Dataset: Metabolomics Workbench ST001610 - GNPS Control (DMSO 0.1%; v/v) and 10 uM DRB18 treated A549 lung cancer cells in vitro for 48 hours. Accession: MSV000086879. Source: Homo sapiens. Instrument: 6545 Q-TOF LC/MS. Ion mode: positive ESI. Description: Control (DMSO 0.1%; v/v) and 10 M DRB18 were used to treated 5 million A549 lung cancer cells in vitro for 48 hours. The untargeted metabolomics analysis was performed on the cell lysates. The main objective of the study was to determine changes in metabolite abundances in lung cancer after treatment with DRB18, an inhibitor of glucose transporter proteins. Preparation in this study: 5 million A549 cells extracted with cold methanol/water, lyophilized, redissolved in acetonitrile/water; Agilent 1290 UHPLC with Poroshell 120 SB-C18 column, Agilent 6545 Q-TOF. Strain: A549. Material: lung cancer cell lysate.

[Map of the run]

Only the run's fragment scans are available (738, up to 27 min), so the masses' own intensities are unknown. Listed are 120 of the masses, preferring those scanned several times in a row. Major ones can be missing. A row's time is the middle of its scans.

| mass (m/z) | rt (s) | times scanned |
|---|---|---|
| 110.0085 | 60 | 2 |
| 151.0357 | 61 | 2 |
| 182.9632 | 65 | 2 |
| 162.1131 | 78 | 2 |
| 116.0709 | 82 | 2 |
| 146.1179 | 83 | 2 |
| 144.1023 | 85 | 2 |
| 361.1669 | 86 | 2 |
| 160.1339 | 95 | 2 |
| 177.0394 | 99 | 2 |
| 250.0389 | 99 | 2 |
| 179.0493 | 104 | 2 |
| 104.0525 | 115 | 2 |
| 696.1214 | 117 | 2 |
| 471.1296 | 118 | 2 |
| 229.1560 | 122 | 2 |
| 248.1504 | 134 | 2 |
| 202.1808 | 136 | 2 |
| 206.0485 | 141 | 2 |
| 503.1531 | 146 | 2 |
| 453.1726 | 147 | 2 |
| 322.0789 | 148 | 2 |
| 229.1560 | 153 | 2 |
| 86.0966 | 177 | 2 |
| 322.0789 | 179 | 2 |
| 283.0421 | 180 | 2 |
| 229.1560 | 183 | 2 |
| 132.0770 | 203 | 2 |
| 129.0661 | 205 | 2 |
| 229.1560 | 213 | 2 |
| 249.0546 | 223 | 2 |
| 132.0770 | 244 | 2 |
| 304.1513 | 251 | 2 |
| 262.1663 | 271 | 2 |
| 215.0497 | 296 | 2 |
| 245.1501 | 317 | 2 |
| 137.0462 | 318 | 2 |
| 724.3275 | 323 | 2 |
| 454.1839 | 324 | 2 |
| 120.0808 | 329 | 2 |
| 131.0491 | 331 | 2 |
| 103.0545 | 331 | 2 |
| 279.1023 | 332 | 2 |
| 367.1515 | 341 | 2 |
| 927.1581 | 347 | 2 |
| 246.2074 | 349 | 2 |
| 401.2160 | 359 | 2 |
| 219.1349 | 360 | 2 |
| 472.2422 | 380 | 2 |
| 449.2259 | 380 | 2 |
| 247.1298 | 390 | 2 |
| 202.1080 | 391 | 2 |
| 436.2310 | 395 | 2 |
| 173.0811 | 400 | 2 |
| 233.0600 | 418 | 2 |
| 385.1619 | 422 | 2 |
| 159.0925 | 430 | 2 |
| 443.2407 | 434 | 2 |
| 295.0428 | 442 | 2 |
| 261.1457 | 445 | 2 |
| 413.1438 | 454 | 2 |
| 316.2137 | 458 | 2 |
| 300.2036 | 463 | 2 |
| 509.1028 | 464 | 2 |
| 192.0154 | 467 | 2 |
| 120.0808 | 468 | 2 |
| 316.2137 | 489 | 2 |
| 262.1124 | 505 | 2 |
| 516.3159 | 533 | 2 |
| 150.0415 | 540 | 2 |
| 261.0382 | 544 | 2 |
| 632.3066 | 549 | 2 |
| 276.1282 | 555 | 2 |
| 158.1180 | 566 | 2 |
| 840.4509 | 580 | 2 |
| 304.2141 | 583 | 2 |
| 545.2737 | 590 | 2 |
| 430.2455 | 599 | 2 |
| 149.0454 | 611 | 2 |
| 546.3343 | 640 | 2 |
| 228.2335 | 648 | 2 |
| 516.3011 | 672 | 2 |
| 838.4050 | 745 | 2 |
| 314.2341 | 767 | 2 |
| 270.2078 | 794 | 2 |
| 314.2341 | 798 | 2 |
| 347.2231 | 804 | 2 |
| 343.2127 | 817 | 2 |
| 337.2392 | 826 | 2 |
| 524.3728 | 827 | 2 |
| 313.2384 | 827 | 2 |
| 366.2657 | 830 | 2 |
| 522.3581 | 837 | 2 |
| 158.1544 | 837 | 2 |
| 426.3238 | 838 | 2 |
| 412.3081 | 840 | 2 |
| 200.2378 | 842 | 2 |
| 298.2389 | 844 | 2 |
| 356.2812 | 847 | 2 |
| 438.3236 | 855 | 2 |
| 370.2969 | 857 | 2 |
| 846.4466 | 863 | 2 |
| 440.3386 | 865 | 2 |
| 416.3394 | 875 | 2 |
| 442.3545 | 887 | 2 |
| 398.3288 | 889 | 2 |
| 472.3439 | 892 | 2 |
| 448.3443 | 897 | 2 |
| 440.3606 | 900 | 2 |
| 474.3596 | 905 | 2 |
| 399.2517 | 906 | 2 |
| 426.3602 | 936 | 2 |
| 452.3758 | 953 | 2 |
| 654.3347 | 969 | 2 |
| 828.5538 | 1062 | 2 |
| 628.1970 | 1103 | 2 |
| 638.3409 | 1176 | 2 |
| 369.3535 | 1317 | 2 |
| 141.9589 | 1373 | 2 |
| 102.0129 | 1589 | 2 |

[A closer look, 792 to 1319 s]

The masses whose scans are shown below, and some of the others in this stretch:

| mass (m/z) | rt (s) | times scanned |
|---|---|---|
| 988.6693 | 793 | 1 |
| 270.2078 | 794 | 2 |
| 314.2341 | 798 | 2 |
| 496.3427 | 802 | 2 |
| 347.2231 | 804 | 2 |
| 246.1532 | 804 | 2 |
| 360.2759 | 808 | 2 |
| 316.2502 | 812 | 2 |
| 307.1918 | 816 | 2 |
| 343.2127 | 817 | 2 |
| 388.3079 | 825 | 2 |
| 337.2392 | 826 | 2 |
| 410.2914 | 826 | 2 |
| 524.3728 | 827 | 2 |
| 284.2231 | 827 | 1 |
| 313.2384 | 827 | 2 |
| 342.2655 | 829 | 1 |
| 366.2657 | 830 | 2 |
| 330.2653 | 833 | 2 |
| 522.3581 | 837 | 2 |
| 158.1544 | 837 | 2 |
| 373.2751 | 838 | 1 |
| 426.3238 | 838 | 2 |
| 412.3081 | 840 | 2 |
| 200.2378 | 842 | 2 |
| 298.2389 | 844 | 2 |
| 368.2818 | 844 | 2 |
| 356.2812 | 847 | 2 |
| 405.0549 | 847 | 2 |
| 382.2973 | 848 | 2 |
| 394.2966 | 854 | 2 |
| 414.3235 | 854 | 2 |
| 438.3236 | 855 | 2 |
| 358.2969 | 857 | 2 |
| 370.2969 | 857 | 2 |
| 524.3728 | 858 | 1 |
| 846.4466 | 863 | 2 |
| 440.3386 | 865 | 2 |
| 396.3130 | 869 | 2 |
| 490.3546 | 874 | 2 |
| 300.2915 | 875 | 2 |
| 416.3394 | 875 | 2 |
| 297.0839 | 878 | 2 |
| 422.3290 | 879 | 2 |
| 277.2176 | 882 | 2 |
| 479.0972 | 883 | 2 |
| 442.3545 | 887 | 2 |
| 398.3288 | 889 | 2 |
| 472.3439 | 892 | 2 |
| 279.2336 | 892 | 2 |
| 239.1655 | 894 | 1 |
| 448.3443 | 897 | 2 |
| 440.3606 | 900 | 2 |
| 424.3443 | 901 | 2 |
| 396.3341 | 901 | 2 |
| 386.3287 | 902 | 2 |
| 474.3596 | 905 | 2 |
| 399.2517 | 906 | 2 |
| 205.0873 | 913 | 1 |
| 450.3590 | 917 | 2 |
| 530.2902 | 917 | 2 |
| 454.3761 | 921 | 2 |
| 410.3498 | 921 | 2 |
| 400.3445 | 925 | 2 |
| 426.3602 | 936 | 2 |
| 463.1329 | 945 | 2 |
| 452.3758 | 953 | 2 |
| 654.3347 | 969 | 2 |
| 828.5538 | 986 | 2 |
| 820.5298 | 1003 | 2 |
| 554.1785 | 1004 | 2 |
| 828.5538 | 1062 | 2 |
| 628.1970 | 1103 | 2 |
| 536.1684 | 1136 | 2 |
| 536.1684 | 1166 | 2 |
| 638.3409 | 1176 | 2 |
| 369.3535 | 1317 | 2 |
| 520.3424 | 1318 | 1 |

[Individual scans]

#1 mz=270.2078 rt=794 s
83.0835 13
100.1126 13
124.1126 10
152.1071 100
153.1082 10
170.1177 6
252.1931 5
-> C15H28NO3+; most likely C15H27NO3 as [M+H]+. No structure assigned. Class: Fatty Acyls.
Annotated peaks: 100.1126 = C6H14N+; 124.1126 = C8H14N+; 152.1071 = C9H14NO+; 170.1177 = C9H16NO2+

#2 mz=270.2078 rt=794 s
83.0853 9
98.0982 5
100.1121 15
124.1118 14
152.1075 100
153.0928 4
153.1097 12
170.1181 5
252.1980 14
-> C15H28NO3+; most likely C15H27NO3 as [M+H]+. No structure assigned. Class: Fatty Acyls.
Annotated peaks: 83.0853 = C6H11+; 100.1121 = C6H14N+; 124.1118 = C8H14N+; 152.1075 = C9H14NO+; 170.1181 = C9H16NO2+

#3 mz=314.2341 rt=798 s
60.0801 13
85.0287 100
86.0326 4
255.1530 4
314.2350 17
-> The ion is C17H32NO4+.
Annotated peaks: 60.0801 = C3H10N+; 85.0287 = C4H5O2+; 314.2350 = C17H32NO4+ precursor

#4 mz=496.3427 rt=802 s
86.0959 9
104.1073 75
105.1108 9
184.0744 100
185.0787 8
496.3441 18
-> [M+H]+ of LPC 16:0, C24H50NO7P (rule-based lipid annotation). The spectrum gives chain length, not branching or attachment site.
Annotated peaks: 86.0959 = C5H12N+; 104.1073 = C5H14NO+; 496.3441 = C24H51NO7P+ precursor

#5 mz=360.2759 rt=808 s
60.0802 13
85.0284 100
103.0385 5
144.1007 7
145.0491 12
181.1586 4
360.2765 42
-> Level 3: CAR 12:0;O | C19H37NO5 | [M+H]+. The places of the oxygens and of any double bond are not determined.
Annotated peaks: 60.0802 = C3H10N+; 85.0284 = C4H5O2+; 103.0385 = C4H7O3+; 145.0491 = C6H9O4+; 181.1586 = C12H21O+; 360.2765 = C19H38NO5+ precursor

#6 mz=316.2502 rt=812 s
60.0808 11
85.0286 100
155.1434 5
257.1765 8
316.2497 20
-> CAR 10:0, C17H33NO4, [M+H]+ (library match). Branching and the place of the chain on the backbone are not determined. Belongs to acylcarnitine.
Annotated peaks: 60.0808 = C3H10N+; 85.0286 = C4H5O2+; 155.1434 = C10H19O+; 316.2497 = C17H34NO4+ precursor

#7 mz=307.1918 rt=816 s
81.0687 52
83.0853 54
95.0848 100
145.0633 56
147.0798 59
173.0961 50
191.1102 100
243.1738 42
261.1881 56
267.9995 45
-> The ion is C18H27O4+. Some main peaks are unassigned, so the spectrum may be mixed.

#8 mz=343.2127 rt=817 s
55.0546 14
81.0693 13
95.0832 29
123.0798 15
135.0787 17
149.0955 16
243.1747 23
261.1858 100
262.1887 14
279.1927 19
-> C18H31O6+; most likely C18H30O6 as [M+H]+. No structure assigned.
Annotated peaks: 55.0546 = C4H7+; 81.0693 = C6H9+; 123.0798 = C8H11O+; 149.0955 = C10H13O+; 243.1747 = C17H23O+; 261.1858 = C17H25O2+

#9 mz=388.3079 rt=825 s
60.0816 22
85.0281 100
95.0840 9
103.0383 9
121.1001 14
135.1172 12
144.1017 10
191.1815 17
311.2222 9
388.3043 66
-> acylcarnitine; CAR 14:0;O; C21H41NO5; [M+H]+.
Annotated peaks: 60.0816 = C3H10N+; 85.0281 = C4H5O2+; 103.0383 = C4H7O3+; 135.1172 = C10H15+; 144.1017 = C7H14NO2+; 311.2222 = C18H31O4+; 388.3043 = C21H42NO5+ precursor

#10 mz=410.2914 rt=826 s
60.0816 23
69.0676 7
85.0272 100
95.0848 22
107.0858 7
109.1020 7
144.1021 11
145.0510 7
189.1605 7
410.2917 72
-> Appears at about the same time as scan 9, and together they fit one molecule, C21H41NO5, as [M+H]+ there and [M+Na]+ here. From this scan alone: CAR 16:3;O, C23H39NO5, [M+H]+; acylcarnitine by its class-specific fragments.
Annotated peaks: 60.0816 = C3H10N+; 95.0848 = C7H11+; 107.0858 = C8H11+; 109.1020 = C8H13+; 144.1021 = C7H14NO2+; 410.2917 = C23H40NO5+ precursor

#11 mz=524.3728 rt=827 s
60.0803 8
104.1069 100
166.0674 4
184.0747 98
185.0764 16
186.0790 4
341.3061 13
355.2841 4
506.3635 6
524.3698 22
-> LPC 18:0, C26H54NO7P, [M+H]+; lysophosphatidylcholine by its class-specific fragments. The spectrum gives chain length, not branching or attachment site.
Annotated peaks: 60.0803 = C3H10N+; 104.1069 = C5H14NO+; 184.0747 = C12H10NO+; 341.3061 = C21H41O3+; 355.2841 = C21H39O4+; 524.3698 = C26H55NO7P+ precursor

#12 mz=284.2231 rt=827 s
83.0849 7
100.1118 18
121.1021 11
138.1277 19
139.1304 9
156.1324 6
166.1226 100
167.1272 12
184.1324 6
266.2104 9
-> C16H30NO3+; most likely C16H29NO3 as [M+H]+. No structure assigned.
Annotated peaks: 83.0849 = C6H11+; 100.1118 = C6H14N+; 138.1277 = C9H16N+; 166.1226 = C10H16NO+; 184.1324 = C10H18NO2+; 266.2104 = C16H28NO2+ loss of H2O

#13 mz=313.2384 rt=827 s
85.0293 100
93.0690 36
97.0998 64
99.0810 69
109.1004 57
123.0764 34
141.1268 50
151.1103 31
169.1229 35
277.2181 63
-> The ion is C18H33O4+.
Annotated peaks: 85.0293 = C4H5O2+; 93.0690 = C7H9+; 99.0810 = C6H11O+; 109.1004 = C8H13+; 141.1268 = C9H17O+; 169.1229 = C10H17O2+

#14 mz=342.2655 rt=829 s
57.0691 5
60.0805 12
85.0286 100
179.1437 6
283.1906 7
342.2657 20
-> CAR 12:1, C19H35NO4, [M+H]+; acylcarnitine by its class-specific fragments. Double-bond position and branching are not determined.
Annotated peaks: 57.0691 = C4H9+; 60.0805 = C3H10N+; 85.0286 = C4H5O2+; 179.1437 = C12H19O+; 283.1906 = C16H27O4+ loss of C3H9N; 342.2657 = C19H36NO4+ precursor

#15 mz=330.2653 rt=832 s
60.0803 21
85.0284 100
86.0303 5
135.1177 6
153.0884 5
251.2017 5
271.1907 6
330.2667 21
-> CAR 11:0, C18H35NO4, [M+H]+; acylcarnitine by its class-specific fragments. The spectrum gives chain length, not branching or attachment site.
Annotated peaks: 60.0803 = C3H10N+; 85.0284 = C4H5O2+; 135.1177 = C10H15+; 251.2017 = C16H27O2+; 271.1907 = C15H27O4+ loss of C3H9N; 330.2667 = C18H36NO4+ precursor

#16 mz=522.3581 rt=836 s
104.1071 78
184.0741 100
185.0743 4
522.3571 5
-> LPC 18:1, C26H52NO7P, [M+H]+; lysophosphatidylcholine by its class-specific fragments. The chain is known only by its carbons and double bonds.
Annotated peaks: 104.1071 = C5H14NO+; 184.0741 = C5H15NO4P+; 522.3571 = C26H53NO7P+ precursor

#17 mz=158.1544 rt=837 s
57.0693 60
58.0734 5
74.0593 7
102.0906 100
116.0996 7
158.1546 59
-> C9H20NO+; most likely C9H19NO as [M+H]+. No structure assigned.
Annotated peaks: 57.0693 = C4H9+; 74.0593 = C3H8NO+ loss of C6H12; 102.0906 = C5H12NO+ loss of C4H8; 158.1546 = C9H20NO+ precursor

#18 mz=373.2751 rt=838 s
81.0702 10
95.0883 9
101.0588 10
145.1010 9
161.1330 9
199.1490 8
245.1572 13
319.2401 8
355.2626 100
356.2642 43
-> The ion is C24H37O3+. Class: Steroids and steroid derivatives.
Annotated peaks: 81.0702 = C6H9+; 101.0588 = C5H9O2+; 145.1010 = C11H13+; 161.1330 = C12H17+; 199.1490 = C15H19+; 319.2401 = C24H31+ loss of 3 H2O; 355.2626 = C24H35O2+ loss of H2O

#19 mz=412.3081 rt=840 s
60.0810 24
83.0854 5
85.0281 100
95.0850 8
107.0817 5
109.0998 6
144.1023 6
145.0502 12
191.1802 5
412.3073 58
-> Lipid: CAR 16:2;O (C23H41NO5, [M+H]+). The places of the oxygens and of any double bond are not determined.
Annotated peaks: 60.0810 = C3H10N+; 83.0854 = C6H11+; 85.0281 = C4H5O2+; 95.0850 = C7H11+; 144.1023 = C7H14NO2+; 145.0502 = C6H9O4+; 191.1802 = C14H23+; 412.3073 = C23H42NO5+ precursor

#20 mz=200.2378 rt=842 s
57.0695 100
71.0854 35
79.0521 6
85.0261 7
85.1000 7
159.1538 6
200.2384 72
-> The ion is C13H30N+. Class: Organonitrogen compounds.
Annotated peaks: 57.0695 = C4H9+; 71.0854 = C5H11+; 200.2384 = C13H30N+ precursor

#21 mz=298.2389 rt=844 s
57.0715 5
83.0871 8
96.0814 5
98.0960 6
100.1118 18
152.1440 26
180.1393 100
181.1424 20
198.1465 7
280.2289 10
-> Small ions: 152.1440 C10H18N+, 100.1118 C6H14N+, 98.0960 C6H12N+, 96.0814 C6H10N+.

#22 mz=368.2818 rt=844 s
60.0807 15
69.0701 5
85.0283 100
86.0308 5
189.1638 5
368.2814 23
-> The ion is C21H38NO4+. Class: Fatty Acyls.
Annotated peaks: 60.0807 = C3H10N+; 69.0701 = C5H9+; 85.0283 = C4H5O2+; 189.1638 = C14H21+; 368.2814 = C21H38NO4+ precursor

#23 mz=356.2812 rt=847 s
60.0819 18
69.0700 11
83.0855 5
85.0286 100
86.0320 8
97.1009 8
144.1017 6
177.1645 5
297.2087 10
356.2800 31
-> The ion is C20H38NO4+. Class: Fatty Acyls.
Annotated peaks: 69.0700 = C5H9+; 83.0855 = C6H11+; 85.0286 = C4H5O2+; 97.1009 = C7H13+; 144.1017 = C7H14NO2+; 177.1645 = C13H21+; 356.2800 = C20H38NO4+ precursor

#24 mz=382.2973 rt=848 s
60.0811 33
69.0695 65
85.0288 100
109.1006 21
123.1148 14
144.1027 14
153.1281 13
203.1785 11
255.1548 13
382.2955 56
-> The ion is C22H40NO4+.
Annotated peaks: 60.0811 = C3H10N+; 69.0695 = C5H9+; 85.0288 = C4H5O2+; 109.1006 = C8H13+; 144.1027 = C7H14NO2+; 153.1281 = C10H17O+; 203.1785 = C15H23+; 382.2955 = C22H40NO4+ precursor

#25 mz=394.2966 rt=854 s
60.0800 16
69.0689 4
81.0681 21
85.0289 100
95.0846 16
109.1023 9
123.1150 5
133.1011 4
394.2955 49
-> The ion is C23H40NO4+. Class: Fatty Acyls.
Annotated peaks: 60.0800 = C3H10N+; 69.0689 = C5H9+; 85.0289 = C4H5O2+; 95.0846 = C7H11+; 133.1011 = C10H13+; 394.2955 = C23H40NO4+ precursor

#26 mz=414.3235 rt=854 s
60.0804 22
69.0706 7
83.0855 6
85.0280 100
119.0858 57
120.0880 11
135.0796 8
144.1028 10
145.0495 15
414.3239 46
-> Lipid: CAR 16:1;O (C23H43NO5, [M+H]+).
Annotated peaks: 60.0804 = C3H10N+; 69.0706 = C5H9+; 83.0855 = C6H11+; 85.0280 = C4H5O2+; 119.0858 = C9H11+; 135.0796 = C9H11O+; 144.1028 = C7H14NO2+; 145.0495 = C6H9O4+; 414.3239 = C23H44NO5+ precursor

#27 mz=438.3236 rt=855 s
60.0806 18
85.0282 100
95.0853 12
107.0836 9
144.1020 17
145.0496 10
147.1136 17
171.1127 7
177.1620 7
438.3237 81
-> acylcarnitine; CAR 18:3;O; C25H43NO5; [M+H]+.
Annotated peaks: 60.0806 = C3H10N+; 85.0282 = C4H5O2+; 95.0853 = C7H11+; 144.1020 = C7H14NO2+; 145.0496 = C6H9O4+; 438.3237 = C25H44NO5+ precursor

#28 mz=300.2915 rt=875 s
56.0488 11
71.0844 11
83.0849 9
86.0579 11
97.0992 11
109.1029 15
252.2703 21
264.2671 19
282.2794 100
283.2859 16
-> C18H38NO2+; most likely C18H37NO2 as [M+H]+. No structure assigned.
Annotated peaks: 56.0488 = C3H6N+; 83.0849 = C6H11+; 264.2671 = C18H34N+ loss of 2 H2O; 282.2794 = C18H36NO+ loss of H2O

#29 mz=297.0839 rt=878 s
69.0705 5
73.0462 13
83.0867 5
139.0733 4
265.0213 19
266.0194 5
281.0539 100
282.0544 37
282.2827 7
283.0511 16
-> Reads as siloxane background ion.

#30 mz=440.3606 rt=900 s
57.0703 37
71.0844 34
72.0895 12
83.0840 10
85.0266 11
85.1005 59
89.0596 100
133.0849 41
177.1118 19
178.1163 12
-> Small ions: 89.0596 C4H9O2+, 85.1005 C6H13+, 57.0703 C4H9+. Possible markers: 89.0596 (polyethylene glycol unit).

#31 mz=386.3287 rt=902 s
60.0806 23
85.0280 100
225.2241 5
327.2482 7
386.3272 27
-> Formula candidates: C22H44NO4+, score 0.79. If right, neutral C22H43NO4, [M+H]+. Under C22H44NO4+: assigned product ions: 85.0280 C4H5O2+, 60.0806 C3H10N+.

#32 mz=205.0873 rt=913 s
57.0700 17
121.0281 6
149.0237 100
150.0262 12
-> [M+H-H2O]+ of C12H14O4, probably Monobutyl phthalate, CCCCOC(=O)c1ccccc1C(=O)O. Class: Benzene and substituted derivatives.
Possible structures for C12H14O4 [M+H-H2O]+ (probability): 81% Monobutyl phthalate, CCCCOC(=O)c1ccccc1C(=O)O; 19% something else
Annotated peaks: 57.0700 = C4H9+ (piece *CCCC); 121.0281 = C7H5O2+ (piece *c1ccccc1C(=O)O); 149.0237 = C8H5O3+ (piece *C(=O)c1ccccc1C(=O)O)

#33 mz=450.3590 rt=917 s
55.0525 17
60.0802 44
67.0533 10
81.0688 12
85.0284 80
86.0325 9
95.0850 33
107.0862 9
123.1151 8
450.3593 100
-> Ion formula probably C27H48NO4+. A better scan would help confirm this.
Annotated peaks: 60.0802 = C3H10N+; 67.0533 = C5H7+; 85.0284 = C4H5O2+; 95.0850 = C7H11+; 107.0862 = C8H11+; 450.3593 = C27H48NO4+ precursor

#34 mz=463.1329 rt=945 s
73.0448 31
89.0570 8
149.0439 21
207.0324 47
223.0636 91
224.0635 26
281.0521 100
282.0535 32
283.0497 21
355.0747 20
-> Reads as siloxane background ion.

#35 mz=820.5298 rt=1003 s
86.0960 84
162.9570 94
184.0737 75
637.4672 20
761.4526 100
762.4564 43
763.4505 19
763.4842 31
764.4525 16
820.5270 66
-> Losses from the precursor: C3H9N to 761.4526. Small ions: 86.0960 C5H12N+.

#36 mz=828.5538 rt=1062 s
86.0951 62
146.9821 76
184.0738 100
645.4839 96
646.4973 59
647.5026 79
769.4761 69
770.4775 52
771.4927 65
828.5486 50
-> Ion formula probably C46H80NNaO8P+. Class: Glycerophospholipids.
Annotated peaks: 146.9821 = C2H5NaO4P+; 769.4761 = C43H71NaO8P+ loss of C3H9N; 771.4927 = C43H73NaO8P+ loss of C3H7N; 828.5486 = C46H80NNaO8P+ precursor

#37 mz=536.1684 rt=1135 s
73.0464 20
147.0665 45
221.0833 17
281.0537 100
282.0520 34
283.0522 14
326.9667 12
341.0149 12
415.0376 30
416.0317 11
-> Reads as siloxane background ion.

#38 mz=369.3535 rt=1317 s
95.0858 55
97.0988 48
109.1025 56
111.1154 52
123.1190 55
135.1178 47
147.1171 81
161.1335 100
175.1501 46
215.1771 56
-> Small ions: 147.1171 C11H15+, 95.0858 C7H11+.

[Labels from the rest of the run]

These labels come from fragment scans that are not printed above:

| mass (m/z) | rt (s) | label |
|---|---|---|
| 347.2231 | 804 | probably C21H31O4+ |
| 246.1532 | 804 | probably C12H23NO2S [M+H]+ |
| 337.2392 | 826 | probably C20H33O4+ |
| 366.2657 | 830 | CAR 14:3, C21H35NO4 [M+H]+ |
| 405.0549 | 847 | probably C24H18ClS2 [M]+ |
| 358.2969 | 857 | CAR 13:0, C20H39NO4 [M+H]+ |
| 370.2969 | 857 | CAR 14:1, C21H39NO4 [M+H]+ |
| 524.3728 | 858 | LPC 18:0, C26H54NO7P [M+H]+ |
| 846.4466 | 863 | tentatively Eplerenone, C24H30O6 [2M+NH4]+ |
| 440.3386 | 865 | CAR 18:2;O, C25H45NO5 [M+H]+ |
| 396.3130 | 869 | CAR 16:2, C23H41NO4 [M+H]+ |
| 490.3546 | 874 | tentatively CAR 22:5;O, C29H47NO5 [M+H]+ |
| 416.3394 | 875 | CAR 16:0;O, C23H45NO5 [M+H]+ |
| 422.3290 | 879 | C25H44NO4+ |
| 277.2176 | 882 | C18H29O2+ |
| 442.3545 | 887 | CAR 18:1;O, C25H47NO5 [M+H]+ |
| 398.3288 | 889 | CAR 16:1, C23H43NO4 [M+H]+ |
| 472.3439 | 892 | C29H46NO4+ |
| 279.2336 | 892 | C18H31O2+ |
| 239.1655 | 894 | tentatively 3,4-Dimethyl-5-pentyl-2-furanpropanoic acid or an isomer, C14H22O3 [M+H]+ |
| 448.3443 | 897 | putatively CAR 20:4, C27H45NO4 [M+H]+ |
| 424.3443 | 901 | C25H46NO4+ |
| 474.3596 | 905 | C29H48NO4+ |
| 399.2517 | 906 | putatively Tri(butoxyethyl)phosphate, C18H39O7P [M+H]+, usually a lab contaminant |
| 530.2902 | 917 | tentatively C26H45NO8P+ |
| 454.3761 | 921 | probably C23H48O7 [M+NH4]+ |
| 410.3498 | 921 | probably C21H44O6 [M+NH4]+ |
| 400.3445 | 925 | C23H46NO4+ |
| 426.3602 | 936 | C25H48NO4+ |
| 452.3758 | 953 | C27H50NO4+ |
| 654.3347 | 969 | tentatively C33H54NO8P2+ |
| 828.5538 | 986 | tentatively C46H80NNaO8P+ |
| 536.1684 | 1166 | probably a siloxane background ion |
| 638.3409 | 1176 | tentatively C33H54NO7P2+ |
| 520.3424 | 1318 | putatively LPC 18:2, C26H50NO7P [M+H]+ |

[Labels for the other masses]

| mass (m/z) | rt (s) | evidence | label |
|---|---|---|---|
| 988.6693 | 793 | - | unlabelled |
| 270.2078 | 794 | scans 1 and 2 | probably C15H27NO3 [M+H]+ |
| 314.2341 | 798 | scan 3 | C17H32NO4+ |
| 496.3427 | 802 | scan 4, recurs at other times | LPC 16:0, C24H50NO7P [M+H]+ (perhaps background, or a peak's tail) |
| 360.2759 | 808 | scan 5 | CAR 12:0;O, C19H37NO5 [M+H]+ |
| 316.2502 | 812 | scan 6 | putatively CAR 10:0, C17H33NO4 [M+H]+ |
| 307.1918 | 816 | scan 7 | probably C18H27O4+ (the spectrum may be mixed) |
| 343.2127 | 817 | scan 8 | probably C18H30O6 [M+H]+ |
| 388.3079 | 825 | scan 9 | CAR 14:0;O, C21H41NO5 [M+H]+ |
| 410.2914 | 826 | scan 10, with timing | CAR 16:3;O, C23H39NO5 [M+H]+, though it may just be [M+Na]+ of the molecule that gives 388.3079 (CAR 14:0;O) |
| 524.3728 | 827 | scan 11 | LPC 18:0, C26H54NO7P [M+H]+ |
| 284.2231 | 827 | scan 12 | probably C16H29NO3 [M+H]+ |
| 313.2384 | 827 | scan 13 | C18H33O4+ |
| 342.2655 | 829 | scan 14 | CAR 12:1, C19H35NO4 [M+H]+ |
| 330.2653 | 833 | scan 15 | CAR 11:0, C18H35NO4 [M+H]+ |
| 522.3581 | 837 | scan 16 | LPC 18:1, C26H52NO7P [M+H]+ |
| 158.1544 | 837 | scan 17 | probably C9H19NO [M+H]+ |
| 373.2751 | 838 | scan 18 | C24H37O3+ |
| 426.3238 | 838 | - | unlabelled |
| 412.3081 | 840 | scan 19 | CAR 16:2;O, C23H41NO5 [M+H]+ |
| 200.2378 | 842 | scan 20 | C13H30N+ |
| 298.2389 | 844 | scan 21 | unlabelled |
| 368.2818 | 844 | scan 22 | C21H38NO4+ |
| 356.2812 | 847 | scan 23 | C20H38NO4+ |
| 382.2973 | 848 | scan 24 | C22H40NO4+ |
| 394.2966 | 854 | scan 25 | C23H40NO4+ |
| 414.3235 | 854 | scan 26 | CAR 16:1;O, C23H43NO5 [M+H]+ |
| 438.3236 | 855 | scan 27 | CAR 18:3;O, C25H43NO5 [M+H]+ |
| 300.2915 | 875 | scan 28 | probably C18H37NO2 [M+H]+ |
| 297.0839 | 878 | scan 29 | probably a siloxane background ion |
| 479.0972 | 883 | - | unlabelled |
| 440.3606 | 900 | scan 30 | unlabelled |
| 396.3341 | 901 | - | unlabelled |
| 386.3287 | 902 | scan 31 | unlabelled |
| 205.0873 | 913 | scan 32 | likely Monobutyl phthalate, C12H14O4 [M+H-H2O]+, usually a lab contaminant |
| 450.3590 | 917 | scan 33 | tentatively C27H48NO4+ |
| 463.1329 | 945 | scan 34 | probably a siloxane background ion |
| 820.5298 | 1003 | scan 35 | unlabelled |
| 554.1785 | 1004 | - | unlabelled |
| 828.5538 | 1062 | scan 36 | tentatively C46H80NNaO8P+ |
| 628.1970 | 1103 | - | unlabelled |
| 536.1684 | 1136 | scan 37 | probably a siloxane background ion |
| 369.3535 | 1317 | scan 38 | unlabelled |